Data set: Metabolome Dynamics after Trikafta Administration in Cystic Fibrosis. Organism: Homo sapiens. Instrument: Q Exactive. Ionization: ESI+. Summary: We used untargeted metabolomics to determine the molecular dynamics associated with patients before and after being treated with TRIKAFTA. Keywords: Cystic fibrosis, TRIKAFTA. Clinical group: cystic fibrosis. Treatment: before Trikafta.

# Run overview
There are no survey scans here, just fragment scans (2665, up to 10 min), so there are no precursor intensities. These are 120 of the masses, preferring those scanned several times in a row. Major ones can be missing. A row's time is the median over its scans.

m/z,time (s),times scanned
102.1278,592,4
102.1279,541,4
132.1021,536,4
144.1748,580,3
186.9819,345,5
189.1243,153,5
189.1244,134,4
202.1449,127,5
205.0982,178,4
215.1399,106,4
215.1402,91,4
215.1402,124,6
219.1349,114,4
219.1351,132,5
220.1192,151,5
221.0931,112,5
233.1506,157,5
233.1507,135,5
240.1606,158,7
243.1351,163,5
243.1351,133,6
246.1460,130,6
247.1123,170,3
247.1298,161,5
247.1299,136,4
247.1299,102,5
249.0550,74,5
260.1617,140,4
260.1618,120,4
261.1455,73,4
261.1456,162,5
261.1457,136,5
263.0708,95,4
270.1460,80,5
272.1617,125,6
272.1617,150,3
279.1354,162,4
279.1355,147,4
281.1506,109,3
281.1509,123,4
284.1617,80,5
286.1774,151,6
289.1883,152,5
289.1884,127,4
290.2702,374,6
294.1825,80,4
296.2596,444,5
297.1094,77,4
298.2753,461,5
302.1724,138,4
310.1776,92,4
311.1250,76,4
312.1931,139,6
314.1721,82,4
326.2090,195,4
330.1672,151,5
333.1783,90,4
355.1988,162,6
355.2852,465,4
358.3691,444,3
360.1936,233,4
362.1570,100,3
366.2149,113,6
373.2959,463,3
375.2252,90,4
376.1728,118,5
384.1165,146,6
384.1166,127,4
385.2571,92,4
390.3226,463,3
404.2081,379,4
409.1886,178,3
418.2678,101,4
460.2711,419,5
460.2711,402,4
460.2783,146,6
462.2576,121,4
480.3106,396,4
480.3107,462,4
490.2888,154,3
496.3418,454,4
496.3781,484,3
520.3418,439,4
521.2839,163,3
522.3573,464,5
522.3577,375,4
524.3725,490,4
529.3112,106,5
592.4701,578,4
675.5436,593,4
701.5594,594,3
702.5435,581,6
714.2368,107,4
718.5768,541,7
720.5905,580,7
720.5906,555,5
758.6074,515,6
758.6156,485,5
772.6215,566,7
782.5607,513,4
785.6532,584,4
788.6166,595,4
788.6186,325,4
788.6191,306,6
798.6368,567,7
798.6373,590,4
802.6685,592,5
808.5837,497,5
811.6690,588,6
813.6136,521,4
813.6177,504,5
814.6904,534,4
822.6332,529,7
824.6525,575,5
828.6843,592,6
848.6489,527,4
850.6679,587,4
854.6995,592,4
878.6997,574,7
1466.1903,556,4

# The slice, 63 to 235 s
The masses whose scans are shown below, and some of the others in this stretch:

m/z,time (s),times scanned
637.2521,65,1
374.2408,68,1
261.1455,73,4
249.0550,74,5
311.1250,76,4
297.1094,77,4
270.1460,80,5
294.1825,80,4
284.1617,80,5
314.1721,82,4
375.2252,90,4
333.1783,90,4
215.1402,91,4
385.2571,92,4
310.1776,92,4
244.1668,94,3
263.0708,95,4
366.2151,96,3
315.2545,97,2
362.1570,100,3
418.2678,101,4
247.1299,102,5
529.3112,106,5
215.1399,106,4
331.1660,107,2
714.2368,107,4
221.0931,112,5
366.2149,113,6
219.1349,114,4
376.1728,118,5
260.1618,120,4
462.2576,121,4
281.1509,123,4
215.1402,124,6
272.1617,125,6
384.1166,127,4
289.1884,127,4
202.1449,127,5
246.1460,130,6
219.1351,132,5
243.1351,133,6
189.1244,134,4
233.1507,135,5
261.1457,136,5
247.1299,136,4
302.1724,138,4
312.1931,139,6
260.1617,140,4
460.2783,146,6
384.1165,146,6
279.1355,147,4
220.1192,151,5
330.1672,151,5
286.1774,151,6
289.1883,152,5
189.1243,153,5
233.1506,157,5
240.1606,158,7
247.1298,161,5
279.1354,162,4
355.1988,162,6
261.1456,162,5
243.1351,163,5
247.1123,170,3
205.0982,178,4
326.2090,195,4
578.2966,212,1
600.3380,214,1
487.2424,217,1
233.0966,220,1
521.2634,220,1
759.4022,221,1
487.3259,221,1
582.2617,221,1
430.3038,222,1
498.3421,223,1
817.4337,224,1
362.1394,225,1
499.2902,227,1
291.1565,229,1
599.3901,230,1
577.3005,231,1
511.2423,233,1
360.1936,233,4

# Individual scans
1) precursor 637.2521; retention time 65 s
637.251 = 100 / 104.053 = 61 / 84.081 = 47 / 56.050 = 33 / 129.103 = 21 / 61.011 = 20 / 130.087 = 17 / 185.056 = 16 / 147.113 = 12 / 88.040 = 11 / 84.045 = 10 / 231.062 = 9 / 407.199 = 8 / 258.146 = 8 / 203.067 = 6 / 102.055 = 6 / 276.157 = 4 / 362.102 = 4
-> Low-mass fragments fit 147.113 C6H15N2O2+, 130.087 C6H12NO2+, 129.103 C6H13N2O+, 102.055 C4H8NO2+, 88.040 C3H6NO2+, 84.081 C5H10N+, 84.045 C4H6NO+, 56.050 C3H6N+.

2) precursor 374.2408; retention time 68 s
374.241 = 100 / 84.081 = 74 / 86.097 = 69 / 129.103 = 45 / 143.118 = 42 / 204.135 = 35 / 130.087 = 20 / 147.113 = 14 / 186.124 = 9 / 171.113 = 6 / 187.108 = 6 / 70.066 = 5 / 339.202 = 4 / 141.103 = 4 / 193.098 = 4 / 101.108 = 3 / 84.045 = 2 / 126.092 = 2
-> C16H32N5O5+; most likely C16H31N5O5 as [M+H]+. No structure assigned. Class: Polypeptides.
Annotated peaks:
  m/z 70.066 C4H8N+
  m/z 84.081 C5H10N+
  m/z 86.097 C5H12N+
  m/z 101.108 C5H13N2+
  m/z 129.103 C6H13N2O+
  m/z 130.087 C6H12NO2+
  m/z 141.103 C7H13N2O+
  m/z 143.118 C7H15N2O+
  m/z 147.113 C6H15N2O2+
  m/z 171.113 C8H15N2O2+
  m/z 186.124 C8H16N3O2+
  m/z 187.108 C8H15N2O3+
  m/z 193.098 C10H13N2O2+
  m/z 204.135 C8H18N3O3+
  m/z 374.241 precursor
Ranked candidates for C16H31N5O5 [M+H]+:
  CC(C)CC(NC(=O)CN)C(=O)NCC(=O)NC(CCCCN)C(=O)O (in silico): 0.19
  other: 0.81

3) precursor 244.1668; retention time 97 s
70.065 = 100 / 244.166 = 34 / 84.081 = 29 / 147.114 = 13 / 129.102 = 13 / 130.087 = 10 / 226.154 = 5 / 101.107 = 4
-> Composition C11H22N3O3+; not identified further. Class: Carboxylic acids and derivatives.
Annotated peaks:
  m/z 70.065 C4H8N+
  m/z 84.081 C5H10N+
  m/z 101.107 C5H13N2+
  m/z 129.102 C6H13N2O+
  m/z 130.087 C6H12NO2+
  m/z 147.114 C6H15N2O2+ loss of C5H7NO
  m/z 244.166 precursor

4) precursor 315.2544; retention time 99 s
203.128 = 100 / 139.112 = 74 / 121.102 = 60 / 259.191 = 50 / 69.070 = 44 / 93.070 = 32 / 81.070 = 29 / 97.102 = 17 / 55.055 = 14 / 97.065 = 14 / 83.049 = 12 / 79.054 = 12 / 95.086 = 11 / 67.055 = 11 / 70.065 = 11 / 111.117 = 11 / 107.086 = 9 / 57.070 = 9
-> [M+H]+, C18H34O4, CCCCOC(=O)CCCCCCCCC(=O)OCCCC, Dibutyl sebacate [level 2].
Annotated peaks:
  m/z 55.055 C4H7+
  m/z 57.070 C4H9+ from *CCCC
  m/z 67.055 C5H7+
  m/z 69.070 C5H9+
  m/z 79.054 C6H7+
  m/z 81.070 C6H9+
  m/z 83.049 C5H7O+
  m/z 93.070 C7H9+
  m/z 95.086 C7H11+
  m/z 97.065 C6H9O+
  m/z 97.102 C7H13+
  m/z 107.086 C8H11+
  m/z 111.117 C8H15+
  m/z 121.102 C9H13+
  m/z 139.112 C9H15O+
  m/z 203.128 C10H19O4+
  m/z 259.191 C14H27O4+ from *OC(=O)CCCCCCCCC(=O)OCCCC

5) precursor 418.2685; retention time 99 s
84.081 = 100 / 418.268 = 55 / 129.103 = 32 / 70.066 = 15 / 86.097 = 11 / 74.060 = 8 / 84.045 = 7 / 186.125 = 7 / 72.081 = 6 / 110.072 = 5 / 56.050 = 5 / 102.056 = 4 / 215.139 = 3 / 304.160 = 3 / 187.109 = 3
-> C18H36N5O6+; most likely C18H35N5O6 as [M+H]+. No structure assigned. Class: Polypeptides.
Annotated peaks:
  m/z 56.050 C3H6N+
  m/z 70.066 C4H8N+
  m/z 72.081 C4H10N+
  m/z 74.060 C3H8NO+
  m/z 84.045 C4H6NO+
  m/z 84.081 C5H10N+
  m/z 86.097 C5H12N+
  m/z 110.072 C5H8N3+
  m/z 129.103 C6H13N2O+
  m/z 186.125 C8H16N3O2+
  m/z 418.268 precursor
Ranked candidates for C18H35N5O6 [M+H]+:
  CC(C)CC(NC(=O)C(NC(=O)CNC(=O)C(N)CCCCN)C(C)O)C(=O)O (in silico): 0.07
  CCC(C)C(NC(=O)C(NC(=O)CNC(=O)C(N)CCCCN)C(C)O)C(=O)O (in silico): 0.03
  other: 0.90

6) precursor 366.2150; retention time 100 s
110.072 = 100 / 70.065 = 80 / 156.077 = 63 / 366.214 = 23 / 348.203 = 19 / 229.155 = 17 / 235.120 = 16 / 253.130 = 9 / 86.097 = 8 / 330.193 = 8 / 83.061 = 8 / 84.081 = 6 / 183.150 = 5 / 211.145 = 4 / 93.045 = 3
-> C17H28N5O4+; most likely C17H27N5O4 as [M+H]+. No structure assigned.
Annotated peaks:
  m/z 70.065 C4H8N+
  m/z 83.061 C4H7N2+
  m/z 84.081 C5H10N+
  m/z 86.097 C5H12N+
  m/z 110.072 C5H8N3+
  m/z 156.077 C6H10N3O2+
  m/z 183.150 C10H19N2O+
  m/z 229.155 C11H21N2O3+
  m/z 235.120 C11H15N4O2+
  m/z 253.130 C11H17N4O3+
  m/z 330.193 C17H24N5O2+ loss of 2 H2O
  m/z 348.203 C17H26N5O3+ loss of H2O
  m/z 366.214 precursor
Ranked candidates for C17H27N5O4 [M+H]+:
  CC(C)CC(N)C(=O)N1CCCC1C(=O)NC(Cc1cnc[nH]1)C(=O)O: 0.49
  CCC(C)C(N)C(=O)N1CCCC1C(=O)NC(Cc1cnc[nH]1)C(=O)O: 0.06
  other: 0.45

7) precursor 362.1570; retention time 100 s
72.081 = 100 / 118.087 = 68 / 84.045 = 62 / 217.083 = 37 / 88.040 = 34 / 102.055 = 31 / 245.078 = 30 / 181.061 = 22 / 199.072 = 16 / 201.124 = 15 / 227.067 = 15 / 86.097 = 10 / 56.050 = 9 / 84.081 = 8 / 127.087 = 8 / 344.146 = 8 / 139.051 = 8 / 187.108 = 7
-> C14H24N3O8+; most likely C14H23N3O8 as [M+H]+. No structure assigned.
Annotated peaks:
  m/z 56.050 C3H6N+
  m/z 72.081 C4H10N+
  m/z 84.045 C4H6NO+
  m/z 84.081 C5H10N+
  m/z 86.097 C5H12N+
  m/z 88.040 C3H6NO2+
  m/z 102.055 C4H8NO2+
  m/z 118.087 C5H12NO2+
  m/z 127.087 C6H11N2O+
  m/z 139.051 C6H7N2O2+
  m/z 181.061 C8H9N2O3+
  m/z 187.108 C8H15N2O3+
  m/z 199.072 C8H11N2O4+
  m/z 201.124 C9H17N2O3+
  m/z 217.083 C8H13N2O5+
  m/z 227.067 C9H11N2O5+
  m/z 245.078 C9H13N2O6+
  m/z 344.146 C14H22N3O7+ loss of H2O
Ranked candidates for C14H23N3O8 [M+H]+:
  Glu-Asp-Val, CC(C)C(NC(=O)C(CC(=O)O)NC(=O)C(N)CCC(=O)O)C(=O)O: 0.48
  other: 0.52

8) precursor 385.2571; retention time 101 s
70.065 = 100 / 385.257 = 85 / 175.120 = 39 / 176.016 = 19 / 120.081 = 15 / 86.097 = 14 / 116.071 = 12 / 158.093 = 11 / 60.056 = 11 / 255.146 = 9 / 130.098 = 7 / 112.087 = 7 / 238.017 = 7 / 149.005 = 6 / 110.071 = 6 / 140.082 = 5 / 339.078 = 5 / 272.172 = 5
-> Level 3: C17H32N6O4 | [M+H]+ | CCC(C)C(N)C(=O)N1CCCC1C(=O)NC(CCCN=C(N)N)C(=O)O or isomer.
Annotated peaks:
  m/z 70.065 C4H8N+
  m/z 86.097 C5H12N+
  m/z 110.071 C5H8N3+
  m/z 112.087 C5H10N3+
  m/z 116.071 C5H10NO2+
  m/z 130.098 C5H12N3O+
  m/z 140.082 C6H10N3O+
  m/z 158.093 C6H12N3O2+
  m/z 175.120 C6H15N4O2+
  m/z 255.146 C11H19N4O3+
  m/z 272.172 C11H22N5O3+
  m/z 385.257 precursor

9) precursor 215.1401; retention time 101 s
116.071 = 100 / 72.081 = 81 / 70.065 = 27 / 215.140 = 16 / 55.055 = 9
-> [M+H]+, C10H18N2O3, C1(C(=O)O)CCCN1C(=O)C(N)C(C)C, Valylproline [level 2].
Annotated peaks:
  m/z 55.055 C4H7+
  m/z 70.065 C4H8N+ pyrrolinium (proline/pyrrolidine immonium)
  m/z 72.081 C4H10N+ valine immonium
  m/z 116.071 C5H10NO2+ from *N1CCCC1C(=O)O
  m/z 215.140 precursor

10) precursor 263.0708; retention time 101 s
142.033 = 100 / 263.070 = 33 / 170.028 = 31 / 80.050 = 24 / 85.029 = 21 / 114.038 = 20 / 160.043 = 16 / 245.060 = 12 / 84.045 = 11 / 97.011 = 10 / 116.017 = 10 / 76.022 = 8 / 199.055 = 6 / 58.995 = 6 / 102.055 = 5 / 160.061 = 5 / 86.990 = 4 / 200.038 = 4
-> Composition C9H15N2O5S+; not identified further. Class: Carboxylic acids and derivatives.
Annotated peaks:
  m/z 58.995 C2H3S+
  m/z 76.022 C2H6NS+
  m/z 80.050 C5H6N+
  m/z 84.045 C4H6NO+
  m/z 85.029 C4H5O2+
  m/z 86.990 C3H3OS+
  m/z 97.011 C5H5S+
  m/z 102.055 C4H8NO2+
  m/z 114.038 C5H8NS+
  m/z 116.017 C4H6NOS+
  m/z 142.033 C6H8NOS+
  m/z 160.043 C6H10NO2S+
  m/z 160.061 C6H10NO4+
  m/z 170.028 C7H8NO2S+ loss of C2H7NO3
  m/z 199.055 C8H11N2O2S+ loss of CH2O2 + H2O
  m/z 200.038 C8H10NO3S+ loss of CH5NO2
  m/z 245.060 C9H13N2O4S+ loss of H2O
  m/z 263.070 precursor
Ranked candidates for C9H16N2O6S [M+H-H2O]+:
  O=C(O)CCC(O)NC(CS)C(=O)NCC(=O)O (in silico): 0.16
  other: 0.84

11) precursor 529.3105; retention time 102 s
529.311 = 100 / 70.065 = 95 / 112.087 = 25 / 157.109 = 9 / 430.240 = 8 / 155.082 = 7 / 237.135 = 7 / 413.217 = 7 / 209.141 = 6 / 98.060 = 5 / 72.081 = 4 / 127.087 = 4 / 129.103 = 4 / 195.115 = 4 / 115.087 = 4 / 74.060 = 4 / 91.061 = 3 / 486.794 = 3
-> C22H41N8O7+; most likely C22H40N8O7 as [M+H]+. No structure assigned. Class: Polypeptides.
Annotated peaks:
  m/z 70.065 C4H8N+
  m/z 72.081 C4H10N+
  m/z 98.060 C5H8NO+
  m/z 112.087 C5H10N3+
  m/z 115.087 C5H11N2O+
  m/z 127.087 C6H11N2O+
  m/z 129.103 C6H13N2O+
  m/z 155.082 C7H11N2O2+
  m/z 157.109 C6H13N4O+
  m/z 195.115 C10H15N2O2+
  m/z 209.141 C10H17N4O+
  m/z 413.217 C17H29N6O6+
  m/z 430.240 C17H32N7O6+ loss of C5H9NO
  m/z 529.311 precursor
Ranked candidates for C22H40N8O7 [M+H]+:
  CC(C)C(NC(=O)C(NC(=O)CNC(=O)C1CCCN1C(=O)C(N)CCCNC(=N)N)C(C)O)C(=O)O (in silico): 0.11
  other: 0.89

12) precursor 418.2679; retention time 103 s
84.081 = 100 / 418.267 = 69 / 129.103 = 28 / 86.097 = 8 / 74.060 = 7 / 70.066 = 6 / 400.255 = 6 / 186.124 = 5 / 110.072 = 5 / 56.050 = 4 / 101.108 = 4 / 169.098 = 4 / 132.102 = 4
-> C18H36N5O6+; most likely C18H35N5O6 as [M+H]+. No structure assigned. Class: Polypeptides.
Annotated peaks:
  m/z 56.050 C3H6N+
  m/z 70.066 C4H8N+
  m/z 74.060 C3H8NO+
  m/z 84.081 C5H10N+
  m/z 86.097 C5H12N+
  m/z 110.072 C5H8N3+
  m/z 129.103 C6H13N2O+
  m/z 186.124 C8H16N3O2+
  m/z 400.255 C18H34N5O5+ loss of H2O
  m/z 418.267 precursor
Ranked candidates for C18H35N5O6 [M+H]+:
  CC(C)CC(NC(=O)C(NC(=O)CNC(=O)C(N)CCCCN)C(C)O)C(=O)O (in silico): 0.07
  CCC(C)C(NC(=O)C(NC(=O)CNC(=O)C(N)CCCCN)C(C)O)C(=O)O (in silico): 0.03
  other: 0.90

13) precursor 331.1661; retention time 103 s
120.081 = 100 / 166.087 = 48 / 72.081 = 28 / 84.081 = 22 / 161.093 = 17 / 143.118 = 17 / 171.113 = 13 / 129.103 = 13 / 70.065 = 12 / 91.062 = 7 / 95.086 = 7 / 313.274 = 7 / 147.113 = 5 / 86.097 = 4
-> Composition C18H23N2O4+; not identified further. Class: Carboxylic acids and derivatives.
Annotated peaks:
  m/z 70.065 C4H8N+
  m/z 72.081 C4H10N+
  m/z 84.081 C5H10N+
  m/z 86.097 C5H12N+
  m/z 95.086 C7H11+
  m/z 120.081 C8H10N+
  m/z 129.103 C6H13N2O+
  m/z 143.118 C7H15N2O+
  m/z 147.113 C6H15N2O2+
  m/z 161.093 C6H13N2O3+
  m/z 166.087 C9H12NO2+
  m/z 171.113 C8H15N2O2+
Ranked candidates for C9H11NO2 [2M+H]+:
  Phenylalanine, NC(Cc1ccccc1)C(=O)O: 0.23
  other: 0.77

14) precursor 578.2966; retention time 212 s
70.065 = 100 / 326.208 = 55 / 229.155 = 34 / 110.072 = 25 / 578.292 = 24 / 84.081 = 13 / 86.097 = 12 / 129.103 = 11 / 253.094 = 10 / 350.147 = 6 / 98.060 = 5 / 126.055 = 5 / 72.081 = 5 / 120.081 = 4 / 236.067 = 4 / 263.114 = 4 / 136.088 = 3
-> C26H40N7O8+; most likely C26H39N7O8 as [M+H]+. No structure assigned. Class: Polypeptides.
Annotated peaks:
  m/z 70.065 C4H8N+
  m/z 72.081 C4H10N+
  m/z 84.081 C5H10N+
  m/z 86.097 C5H12N+
  m/z 98.060 C5H8NO+
  m/z 110.072 C5H8N3+
  m/z 126.055 C6H8NO2+
  m/z 129.103 C6H13N2O+
  m/z 229.155 C11H21N2O3+
  m/z 326.208 C16H28N3O4+
  m/z 350.147 C15H20N5O5+
  m/z 578.292 precursor
Ranked candidates for C26H39N7O8 [M+H]+:
  CC(C)CC(NC(=O)C1CCCN1C(=O)C1CCCN1C(=O)C(Cc1cnc[nH]1)NC(=O)C(N)CC(=O)O)C(=O)O (in silico): 0.06
  CCC(C)C(NC(=O)C1CCCN1C(=O)C1CCCN1C(=O)C(Cc1cnc[nH]1)NC(=O)C(N)CC(=O)O)C(=O)O (in silico): 0.05
  other: 0.89

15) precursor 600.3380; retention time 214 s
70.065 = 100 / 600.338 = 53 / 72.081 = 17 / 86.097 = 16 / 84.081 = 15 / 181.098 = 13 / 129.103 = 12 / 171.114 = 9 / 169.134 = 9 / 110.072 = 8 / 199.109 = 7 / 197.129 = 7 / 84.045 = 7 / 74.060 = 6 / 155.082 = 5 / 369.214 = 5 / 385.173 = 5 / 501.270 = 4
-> Low-mass fragments fit 171.114 C8H15N2O2+, 169.134 C9H17N2O+, 129.103 C6H13N2O+, 110.072 C5H8N3+, 86.097 C5H12N+, 84.081 C5H10N+, 84.045 C4H6NO+, 74.060 C3H8NO+, 72.081 C4H10N+, 70.065 C4H8N+. Formula candidates: C25H50N3O13+ 0.18.

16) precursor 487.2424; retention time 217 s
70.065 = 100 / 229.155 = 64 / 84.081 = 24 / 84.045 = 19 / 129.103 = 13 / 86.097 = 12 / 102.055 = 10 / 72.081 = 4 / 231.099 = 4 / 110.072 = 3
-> Composition C21H35N4O9+; not identified further. Class: Polypeptides.
Annotated peaks:
  m/z 70.065 C4H8N+
  m/z 84.045 C4H6NO+
  m/z 84.081 C5H10N+
  m/z 86.097 C5H12N+
  m/z 102.055 C4H8NO2+
  m/z 129.103 C6H13N2O+
  m/z 229.155 C11H21N2O3+

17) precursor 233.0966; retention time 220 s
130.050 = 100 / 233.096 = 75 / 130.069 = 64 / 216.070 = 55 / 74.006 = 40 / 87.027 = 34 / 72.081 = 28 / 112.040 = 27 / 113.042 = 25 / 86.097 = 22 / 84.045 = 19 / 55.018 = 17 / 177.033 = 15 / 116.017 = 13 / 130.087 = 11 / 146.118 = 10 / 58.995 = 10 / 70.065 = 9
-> C9H17N2O3S+; most likely C9H16N2O3S as [M+H]+. No structure assigned. Class: Carboxylic acids and derivatives.
Annotated peaks:
  m/z 55.018 C3H3O+
  m/z 58.995 C2H3S+
  m/z 70.065 C4H8N+
  m/z 72.081 C4H10N+
  m/z 74.006 C2H4NS+
  m/z 84.045 C4H6NO+
  m/z 86.097 C5H12N+
  m/z 87.027 C4H7S+
  m/z 112.040 C5H6NO2+
  m/z 113.042 C6H9S+
  m/z 116.017 C4H6NOS+
  m/z 130.050 C5H8NO3+
  m/z 130.069 C6H12NS+
  m/z 130.087 C6H12NO2+
  m/z 146.118 C7H16NO2+ loss of C2HNOS
  m/z 177.033 C5H9N2O3S+ loss of C4H8
  m/z 216.070 C9H14NO3S+ loss of NH3
  m/z 233.096 precursor

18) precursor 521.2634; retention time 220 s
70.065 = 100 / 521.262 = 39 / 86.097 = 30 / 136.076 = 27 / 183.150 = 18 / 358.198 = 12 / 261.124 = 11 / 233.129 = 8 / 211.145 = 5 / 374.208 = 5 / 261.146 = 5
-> C25H37N4O8+; most likely C25H36N4O8 as [M+H]+. No structure assigned. Class: Polypeptides.
Annotated peaks:
  m/z 70.065 C4H8N+
  m/z 86.097 C5H12N+
  m/z 136.076 C8H10NO+
  m/z 183.150 C10H19N2O+
  m/z 211.145 C11H19N2O2+
  m/z 233.129 C13H17N2O2+
  m/z 261.124 C14H17N2O3+
  m/z 261.146 C11H21N2O5+
  m/z 358.198 C16H28N3O6+
  m/z 374.208 C20H28N3O4+
  m/z 521.262 precursor
Ranked candidates for C25H36N4O8 [M+H]+:
  CCC(C)C(NC(=O)C1CCCN1C(=O)C(N)Cc1ccc(O)cc1)C(=O)NC(CCC(=O)O)C(=O)O (in silico): 0.15
  CC(C)CC(NC(=O)C1CCCN1C(=O)C(N)Cc1ccc(O)cc1)C(=O)NC(CCC(=O)O)C(=O)O (in silico): 0.05
  other: 0.80

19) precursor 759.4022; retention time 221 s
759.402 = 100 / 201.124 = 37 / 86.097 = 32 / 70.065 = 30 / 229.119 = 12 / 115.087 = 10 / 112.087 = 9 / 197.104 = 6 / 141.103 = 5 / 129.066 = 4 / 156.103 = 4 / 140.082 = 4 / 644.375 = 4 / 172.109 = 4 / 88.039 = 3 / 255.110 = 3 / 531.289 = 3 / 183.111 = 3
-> C31H55N10O12+; most likely C31H54N10O12 as [M+H]+. No structure assigned. Class: Polypeptides.
Annotated peaks:
  m/z 70.065 C4H8N+
  m/z 86.097 C5H12N+
  m/z 88.039 C3H6NO2+
  m/z 112.087 C5H10N3+
  m/z 115.087 C5H11N2O+
  m/z 129.066 C5H9N2O2+
  m/z 140.082 C6H10N3O+
  m/z 141.103 C7H13N2O+
  m/z 156.103 C8H14NO2+
  m/z 172.109 C7H14N3O2+
  m/z 197.104 C8H13N4O2+
  m/z 201.124 C9H17N2O3+
  m/z 229.119 C10H17N2O4+
  m/z 644.375 C27H50N9O9+
  m/z 759.402 precursor

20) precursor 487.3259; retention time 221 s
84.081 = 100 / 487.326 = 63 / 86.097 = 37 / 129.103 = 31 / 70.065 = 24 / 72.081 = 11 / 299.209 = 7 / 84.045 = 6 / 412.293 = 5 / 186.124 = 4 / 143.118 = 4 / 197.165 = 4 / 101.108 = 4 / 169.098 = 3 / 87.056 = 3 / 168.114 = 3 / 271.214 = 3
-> Ion formula probably C22H43N6O6+.
Annotated peaks:
  m/z 70.065 C4H8N+
  m/z 72.081 C4H10N+
  m/z 84.045 C4H6NO+
  m/z 84.081 C5H10N+
  m/z 86.097 C5H12N+
  m/z 129.103 C6H13N2O+
  m/z 143.118 C7H15N2O+
  m/z 186.124 C8H16N3O2+
  m/z 299.209 C14H27N4O3+
  m/z 412.293 C20H38N5O4+ loss of C2H5NO2
  m/z 487.326 precursor

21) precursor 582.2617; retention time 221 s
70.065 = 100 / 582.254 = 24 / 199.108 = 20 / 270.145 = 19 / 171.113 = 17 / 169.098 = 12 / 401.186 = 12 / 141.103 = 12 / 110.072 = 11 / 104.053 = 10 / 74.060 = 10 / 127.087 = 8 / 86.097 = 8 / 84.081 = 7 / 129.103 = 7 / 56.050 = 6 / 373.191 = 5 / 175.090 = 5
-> C26H40N5O8S+; most likely C26H39N5O8S as [M+H]+. No structure assigned. Class: Polypeptides.
Annotated peaks:
  m/z 56.050 C3H6N+
  m/z 70.065 C4H8N+
  m/z 74.060 C3H8NO+
  m/z 84.081 C5H10N+
  m/z 86.097 C5H12N+
  m/z 104.053 C4H10NS+
  m/z 110.072 C5H8N3+
  m/z 127.087 C6H11N2O+
  m/z 129.103 C6H13N2O+
  m/z 141.103 C7H13N2O+
  m/z 169.098 C8H13N2O2+
  m/z 171.113 C8H15N2O2+
  m/z 175.090 C7H15N2OS+
  m/z 199.108 C9H15N2O3+
  m/z 270.145 C12H20N3O4+
Ranked candidates for C26H39N5O8S [M+H]+:
  CSCCC(NC(=O)C(C)NC(=O)C1CCCN1C(=O)C(N)C(C)O)C(=O)NC(Cc1ccc(O)cc1)C(=O)O (in silico): 0.19
  other: 0.81

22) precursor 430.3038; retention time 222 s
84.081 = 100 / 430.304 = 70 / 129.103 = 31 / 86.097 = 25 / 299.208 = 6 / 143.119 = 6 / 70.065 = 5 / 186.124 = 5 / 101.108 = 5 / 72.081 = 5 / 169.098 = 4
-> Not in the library, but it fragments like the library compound (CC(C)CC(N)C(=O)NC(CO)C(=O)NC(CCCCN)C(=O)NC(CC(C)C)C(N)=O) offset by -29.0265 = -CH3N. Ion C20H40N5O5+, neutral C20H39N5O5. The formula is firmer than the structure.
Annotated peaks:
  m/z 72.081 C4H10N+
  m/z 84.081 C5H10N+
  m/z 86.097 C5H12N+
  m/z 101.108 C5H13N2+
  m/z 129.103 C6H13N2O+
  m/z 169.098 C8H13N2O2+
  m/z 430.304 precursor

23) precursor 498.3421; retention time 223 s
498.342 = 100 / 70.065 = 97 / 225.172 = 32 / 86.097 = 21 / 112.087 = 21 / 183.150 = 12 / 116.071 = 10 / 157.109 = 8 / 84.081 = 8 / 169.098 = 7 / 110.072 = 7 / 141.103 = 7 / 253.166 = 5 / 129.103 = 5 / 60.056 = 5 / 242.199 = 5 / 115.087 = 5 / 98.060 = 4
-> C23H44N7O5+; most likely C23H43N7O5 as [M+H]+. No structure assigned. Class: Polypeptides.
Annotated peaks:
  m/z 70.065 C4H8N+
  m/z 84.081 C5H10N+
  m/z 86.097 C5H12N+
  m/z 98.060 C5H8NO+
  m/z 110.072 C5H8N3+
  m/z 112.087 C5H10N3+
  m/z 115.087 C5H11N2O+
  m/z 116.071 C5H10NO2+
  m/z 129.103 C6H13N2O+
  m/z 141.103 C7H13N2O+
  m/z 157.109 C6H13N4O+
  m/z 169.098 C8H13N2O2+
  m/z 183.150 C10H19N2O+
  m/z 225.172 C11H21N4O+
  m/z 242.199 C11H24N5O+
  m/z 253.166 C12H21N4O2+
  m/z 498.342 precursor

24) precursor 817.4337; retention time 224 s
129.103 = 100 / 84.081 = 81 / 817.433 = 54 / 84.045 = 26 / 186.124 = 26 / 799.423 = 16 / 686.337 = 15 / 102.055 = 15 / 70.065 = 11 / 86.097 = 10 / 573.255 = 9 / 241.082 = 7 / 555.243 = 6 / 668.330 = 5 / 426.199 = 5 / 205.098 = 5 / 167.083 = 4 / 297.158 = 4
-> C35H61N8O14+; most likely C35H60N8O14 as [M+H]+. No structure assigned.
Annotated peaks:
  m/z 70.065 C4H8N+
  m/z 84.045 C4H6NO+
  m/z 84.081 C5H10N+
  m/z 86.097 C5H12N+
  m/z 102.055 C4H8NO2+
  m/z 129.103 C6H13N2O+
  m/z 167.083 C8H11N2O2+
  m/z 186.124 C8H16N3O2+
  m/z 205.098 C11H13N2O2+
  m/z 241.082 C10H13N2O5+
  m/z 686.337 C29H48N7O12+
  m/z 799.423 C35H59N8O13+ loss of H2O
  m/z 817.433 precursor

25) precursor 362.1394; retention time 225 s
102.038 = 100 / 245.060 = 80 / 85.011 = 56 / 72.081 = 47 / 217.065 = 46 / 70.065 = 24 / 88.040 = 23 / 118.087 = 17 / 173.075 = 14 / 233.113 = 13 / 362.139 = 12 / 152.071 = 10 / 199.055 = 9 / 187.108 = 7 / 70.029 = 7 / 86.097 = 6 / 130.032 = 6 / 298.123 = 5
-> C14H24N3O6S+; most likely C14H23N3O6S as [M+H]+. No structure assigned.
Annotated peaks:
  m/z 70.029 C3H4NO+
  m/z 70.065 C4H8N+
  m/z 72.081 C4H10N+
  m/z 85.011 C4H5S+
  m/z 86.097 C5H12N+
  m/z 88.040 C3H6NO2+
  m/z 102.038 C4H8NS+
  m/z 118.087 C5H12NO2+
  m/z 130.032 C5H8NOS+
  m/z 152.071 C8H10NO2+
  m/z 173.075 C7H13N2OS+
  m/z 187.108 C8H15N2O3+
  m/z 199.055 C8H11N2O2S+
  m/z 217.065 C8H13N2O3S+
  m/z 233.113 C9H17N2O5+
  m/z 245.060 C9H13N2O4S+
  m/z 298.123 C13H20N3O3S+ loss of CH2O2 + H2O
  m/z 362.139 precursor

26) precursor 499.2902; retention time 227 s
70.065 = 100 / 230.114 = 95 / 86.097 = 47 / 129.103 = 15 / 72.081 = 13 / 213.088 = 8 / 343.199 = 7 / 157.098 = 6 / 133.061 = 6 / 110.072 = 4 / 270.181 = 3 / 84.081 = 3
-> C22H39N6O7+; most likely C22H38N6O7 as [M+H]+. No structure assigned.
Annotated peaks:
  m/z 70.065 C4H8N+
  m/z 72.081 C4H10N+
  m/z 86.097 C5H12N+
  m/z 129.103 C6H13N2O+
  m/z 133.061 C4H9N2O3+
  m/z 157.098 C7H13N2O2+
  m/z 213.088 C9H13N2O4+
  m/z 230.114 C9H16N3O4+
  m/z 343.199 C15H27N4O5+

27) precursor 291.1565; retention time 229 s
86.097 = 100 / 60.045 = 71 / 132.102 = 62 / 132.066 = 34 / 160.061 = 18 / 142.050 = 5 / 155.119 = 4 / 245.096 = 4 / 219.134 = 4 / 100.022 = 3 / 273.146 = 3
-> C12H23N2O6+; most likely C12H22N2O6 as [M+H]+. No structure assigned. Class: Carboxylic acids and derivatives.
Annotated peaks:
  m/z 60.045 C2H6NO+
  m/z 86.097 C5H12N+
  m/z 132.066 C5H10NO3+
  m/z 132.102 C6H14NO2+
  m/z 142.050 C6H8NO3+
  m/z 155.119 C8H15N2O+
  m/z 160.061 C6H10NO4+
  m/z 219.134 C9H19N2O4+ loss of C3H4O2

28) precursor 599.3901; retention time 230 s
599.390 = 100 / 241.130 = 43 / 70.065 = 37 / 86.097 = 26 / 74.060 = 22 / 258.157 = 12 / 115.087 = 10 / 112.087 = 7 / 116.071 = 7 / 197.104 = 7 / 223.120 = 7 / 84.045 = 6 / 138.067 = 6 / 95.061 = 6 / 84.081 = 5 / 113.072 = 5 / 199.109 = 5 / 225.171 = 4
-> C27H51N8O7+; most likely C27H50N8O7 as [M+H]+. No structure assigned. Class: Polypeptides.
Annotated peaks:
  m/z 70.065 C4H8N+
  m/z 74.060 C3H8NO+
  m/z 84.045 C4H6NO+
  m/z 84.081 C5H10N+
  m/z 86.097 C5H12N+
  m/z 95.061 C5H7N2+
  m/z 112.087 C5H10N3+
  m/z 113.072 C5H9N2O+
  m/z 115.087 C5H11N2O+
  m/z 116.071 C5H10NO2+
  m/z 138.067 C6H8N3O+
  m/z 197.104 C8H13N4O2+
  m/z 199.109 C9H15N2O3+
  m/z 223.120 C10H15N4O2+
  m/z 225.171 C11H21N4O+
  m/z 258.157 C10H20N5O3+
  m/z 599.390 precursor

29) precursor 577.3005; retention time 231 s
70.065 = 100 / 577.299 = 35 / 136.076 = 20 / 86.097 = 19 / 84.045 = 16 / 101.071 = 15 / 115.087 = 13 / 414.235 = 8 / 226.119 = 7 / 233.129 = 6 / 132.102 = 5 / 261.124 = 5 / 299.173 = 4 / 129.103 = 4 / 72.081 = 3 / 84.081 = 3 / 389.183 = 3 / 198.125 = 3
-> C27H41N6O8+; most likely C27H40N6O8 as [M+H]+. No structure assigned. Class: Polypeptides.
Annotated peaks:
  m/z 70.065 C4H8N+
  m/z 84.045 C4H6NO+
  m/z 86.097 C5H12N+
  m/z 101.071 C4H9N2O+
  m/z 115.087 C5H11N2O+
  m/z 132.102 C6H14NO2+
  m/z 136.076 C8H10NO+
  m/z 226.119 C10H16N3O3+
  m/z 233.129 C13H17N2O2+
  m/z 261.124 C14H17N2O3+
  m/z 414.235 C18H32N5O6+
  m/z 577.299 precursor
Ranked candidates for C27H40N6O8 [M+H]+:
  CC(C)CC(NC(=O)CNC(=O)C(CCC(N)=O)NC(=O)C1CCCN1C(=O)C(N)Cc1ccc(O)cc1)C(=O)O (in silico): 0.13
  CCC(C)C(NC(=O)CNC(=O)C(CCC(N)=O)NC(=O)C1CCCN1C(=O)C(N)Cc1ccc(O)cc1)C(=O)O (in silico): 0.04
  other: 0.83

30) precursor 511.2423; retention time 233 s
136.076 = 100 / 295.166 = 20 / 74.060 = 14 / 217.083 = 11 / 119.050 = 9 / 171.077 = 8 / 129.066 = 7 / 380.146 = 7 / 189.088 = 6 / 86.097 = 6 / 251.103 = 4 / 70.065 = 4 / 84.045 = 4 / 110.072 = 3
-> C23H35N4O9+; most likely C23H34N4O9 as [M+H]+. No structure assigned. Class: Polypeptides.
Annotated peaks:
  m/z 70.065 C4H8N+
  m/z 74.060 C3H8NO+
  m/z 86.097 C5H12N+
  m/z 119.050 C8H7O+
  m/z 129.066 C5H9N2O2+
  m/z 136.076 C8H10NO+
  m/z 171.077 C7H11N2O3+
  m/z 189.088 C7H13N2O4+
  m/z 217.083 C8H13N2O5+
  m/z 251.103 C12H15N2O4+
  m/z 295.166 C15H23N2O4+
  m/z 380.146 C17H22N3O7+
Ranked candidates for C23H34N4O9 [M+H]+:
  CC(C)CC(NC(=O)C(Cc1ccc(O)cc1)NC(=O)C(CC(=O)O)NC(=O)C(N)C(C)O)C(=O)O (in silico): 0.06
  CCC(C)C(NC(=O)C(Cc1ccc(O)cc1)NC(=O)C(CC(=O)O)NC(=O)C(N)C(C)O)C(=O)O (in silico): 0.06
  other: 0.88

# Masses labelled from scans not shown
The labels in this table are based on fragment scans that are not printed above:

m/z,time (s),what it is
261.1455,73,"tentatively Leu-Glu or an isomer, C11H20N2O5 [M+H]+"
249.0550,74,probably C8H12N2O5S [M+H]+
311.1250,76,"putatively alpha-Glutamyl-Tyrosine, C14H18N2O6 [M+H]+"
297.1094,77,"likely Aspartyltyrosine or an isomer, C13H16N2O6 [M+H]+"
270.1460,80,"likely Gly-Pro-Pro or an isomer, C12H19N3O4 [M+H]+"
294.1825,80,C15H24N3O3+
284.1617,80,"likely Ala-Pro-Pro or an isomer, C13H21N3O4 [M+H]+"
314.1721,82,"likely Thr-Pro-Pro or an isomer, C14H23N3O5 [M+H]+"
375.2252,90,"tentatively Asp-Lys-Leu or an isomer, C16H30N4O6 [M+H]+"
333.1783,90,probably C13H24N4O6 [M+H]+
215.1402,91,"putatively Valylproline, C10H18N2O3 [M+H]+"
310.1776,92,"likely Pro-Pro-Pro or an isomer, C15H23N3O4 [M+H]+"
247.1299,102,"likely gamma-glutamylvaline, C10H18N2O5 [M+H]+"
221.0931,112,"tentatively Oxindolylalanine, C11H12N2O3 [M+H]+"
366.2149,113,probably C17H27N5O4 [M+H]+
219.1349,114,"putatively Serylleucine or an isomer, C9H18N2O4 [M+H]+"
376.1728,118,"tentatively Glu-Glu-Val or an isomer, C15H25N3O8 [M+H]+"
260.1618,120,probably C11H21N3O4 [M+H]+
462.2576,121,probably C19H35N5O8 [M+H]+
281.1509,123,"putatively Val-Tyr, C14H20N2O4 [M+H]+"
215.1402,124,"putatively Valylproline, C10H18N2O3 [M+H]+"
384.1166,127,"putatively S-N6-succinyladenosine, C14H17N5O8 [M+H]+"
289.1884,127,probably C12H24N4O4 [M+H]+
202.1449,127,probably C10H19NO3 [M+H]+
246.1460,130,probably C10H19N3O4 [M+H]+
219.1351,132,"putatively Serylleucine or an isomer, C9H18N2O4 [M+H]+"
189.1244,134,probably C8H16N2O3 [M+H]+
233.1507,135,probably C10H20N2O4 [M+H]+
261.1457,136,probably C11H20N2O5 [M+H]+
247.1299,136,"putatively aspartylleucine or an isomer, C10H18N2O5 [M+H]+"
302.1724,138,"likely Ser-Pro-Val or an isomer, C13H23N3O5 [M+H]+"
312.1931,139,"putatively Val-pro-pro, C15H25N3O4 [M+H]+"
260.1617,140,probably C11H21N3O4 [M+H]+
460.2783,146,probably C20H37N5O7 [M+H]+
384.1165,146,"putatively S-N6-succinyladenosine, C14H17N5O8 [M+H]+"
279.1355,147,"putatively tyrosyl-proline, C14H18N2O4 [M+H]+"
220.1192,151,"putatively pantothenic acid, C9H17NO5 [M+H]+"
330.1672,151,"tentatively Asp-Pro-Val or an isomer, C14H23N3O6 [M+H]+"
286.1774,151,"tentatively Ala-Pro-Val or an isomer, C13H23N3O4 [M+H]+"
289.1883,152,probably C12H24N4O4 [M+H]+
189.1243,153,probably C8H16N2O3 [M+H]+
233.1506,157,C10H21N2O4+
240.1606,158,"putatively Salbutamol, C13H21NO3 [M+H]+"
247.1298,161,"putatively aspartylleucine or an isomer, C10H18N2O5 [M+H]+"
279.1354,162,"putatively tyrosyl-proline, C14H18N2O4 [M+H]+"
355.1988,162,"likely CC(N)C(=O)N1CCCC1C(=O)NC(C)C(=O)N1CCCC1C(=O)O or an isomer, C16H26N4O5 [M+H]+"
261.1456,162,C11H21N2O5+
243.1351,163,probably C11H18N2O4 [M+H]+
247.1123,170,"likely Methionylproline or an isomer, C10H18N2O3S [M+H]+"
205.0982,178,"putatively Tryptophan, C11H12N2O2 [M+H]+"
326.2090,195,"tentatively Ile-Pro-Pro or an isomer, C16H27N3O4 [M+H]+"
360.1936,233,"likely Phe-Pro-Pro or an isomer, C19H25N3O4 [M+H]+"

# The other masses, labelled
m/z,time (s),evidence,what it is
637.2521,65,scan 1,unknown
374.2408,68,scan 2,probably C16H31N5O5 [M+H]+
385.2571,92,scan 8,"tentatively CCC(C)C(N)C(=O)N1CCCC1C(=O)NC(CCCN=C(N)N)C(=O)O or an isomer, C17H32N6O4 [M+H]+"
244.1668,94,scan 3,C11H22N3O3+
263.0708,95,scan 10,C9H15N2O5S+
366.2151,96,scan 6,probably C17H27N5O4 [M+H]+
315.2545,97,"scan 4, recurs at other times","putatively Dibutyl sebacate, C18H34O4 [M+H]+, usually a lab contaminant (perhaps background, or a peak's tail)"
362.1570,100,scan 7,probably C14H23N3O8 [M+H]+
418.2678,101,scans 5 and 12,probably C18H35N5O6 [M+H]+
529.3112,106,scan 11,probably C22H40N8O7 [M+H]+
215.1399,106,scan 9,"putatively Valylproline, C10H18N2O3 [M+H]+"
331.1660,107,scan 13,C18H23N2O4+
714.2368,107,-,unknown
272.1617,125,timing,probably [M+H-NH3]+ of the molecule that gives 289.1884 (C12H24N4O4)
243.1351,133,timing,probably [M+H-H2O]+ of the molecule that gives 261.1457 (C11H20N2O5)
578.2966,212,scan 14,probably C26H39N7O8 [M+H]+
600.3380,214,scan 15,unknown
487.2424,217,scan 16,C21H35N4O9+
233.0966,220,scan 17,probably C9H16N2O3S [M+H]+
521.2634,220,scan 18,probably C25H36N4O8 [M+H]+
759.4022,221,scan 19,probably C31H54N10O12 [M+H]+
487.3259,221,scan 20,tentatively C22H43N6O6+
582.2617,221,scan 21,probably C26H39N5O8S [M+H]+
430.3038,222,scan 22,C20H40N5O5+
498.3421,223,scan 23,probably C23H43N7O5 [M+H]+
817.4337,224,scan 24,probably C35H60N8O14 [M+H]+
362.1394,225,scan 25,probably C14H23N3O6S [M+H]+
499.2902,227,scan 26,probably C22H38N6O7 [M+H]+
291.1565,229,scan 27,probably C12H22N2O6 [M+H]+
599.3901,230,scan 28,probably C27H50N8O7 [M+H]+
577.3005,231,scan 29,probably C27H40N6O8 [M+H]+
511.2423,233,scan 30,probably C23H34N4O9 [M+H]+

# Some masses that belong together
- At 127 s, 2 masses probably come from one molecule, C12H24N4O4: 289.1884 [M+H]+ and 272.1617 [M+H-NH3]+.
- At 136 s, 2 masses probably come from one molecule, C11H20N2O5: 261.1457 [M+H]+ and 243.1351 [M+H-H2O]+.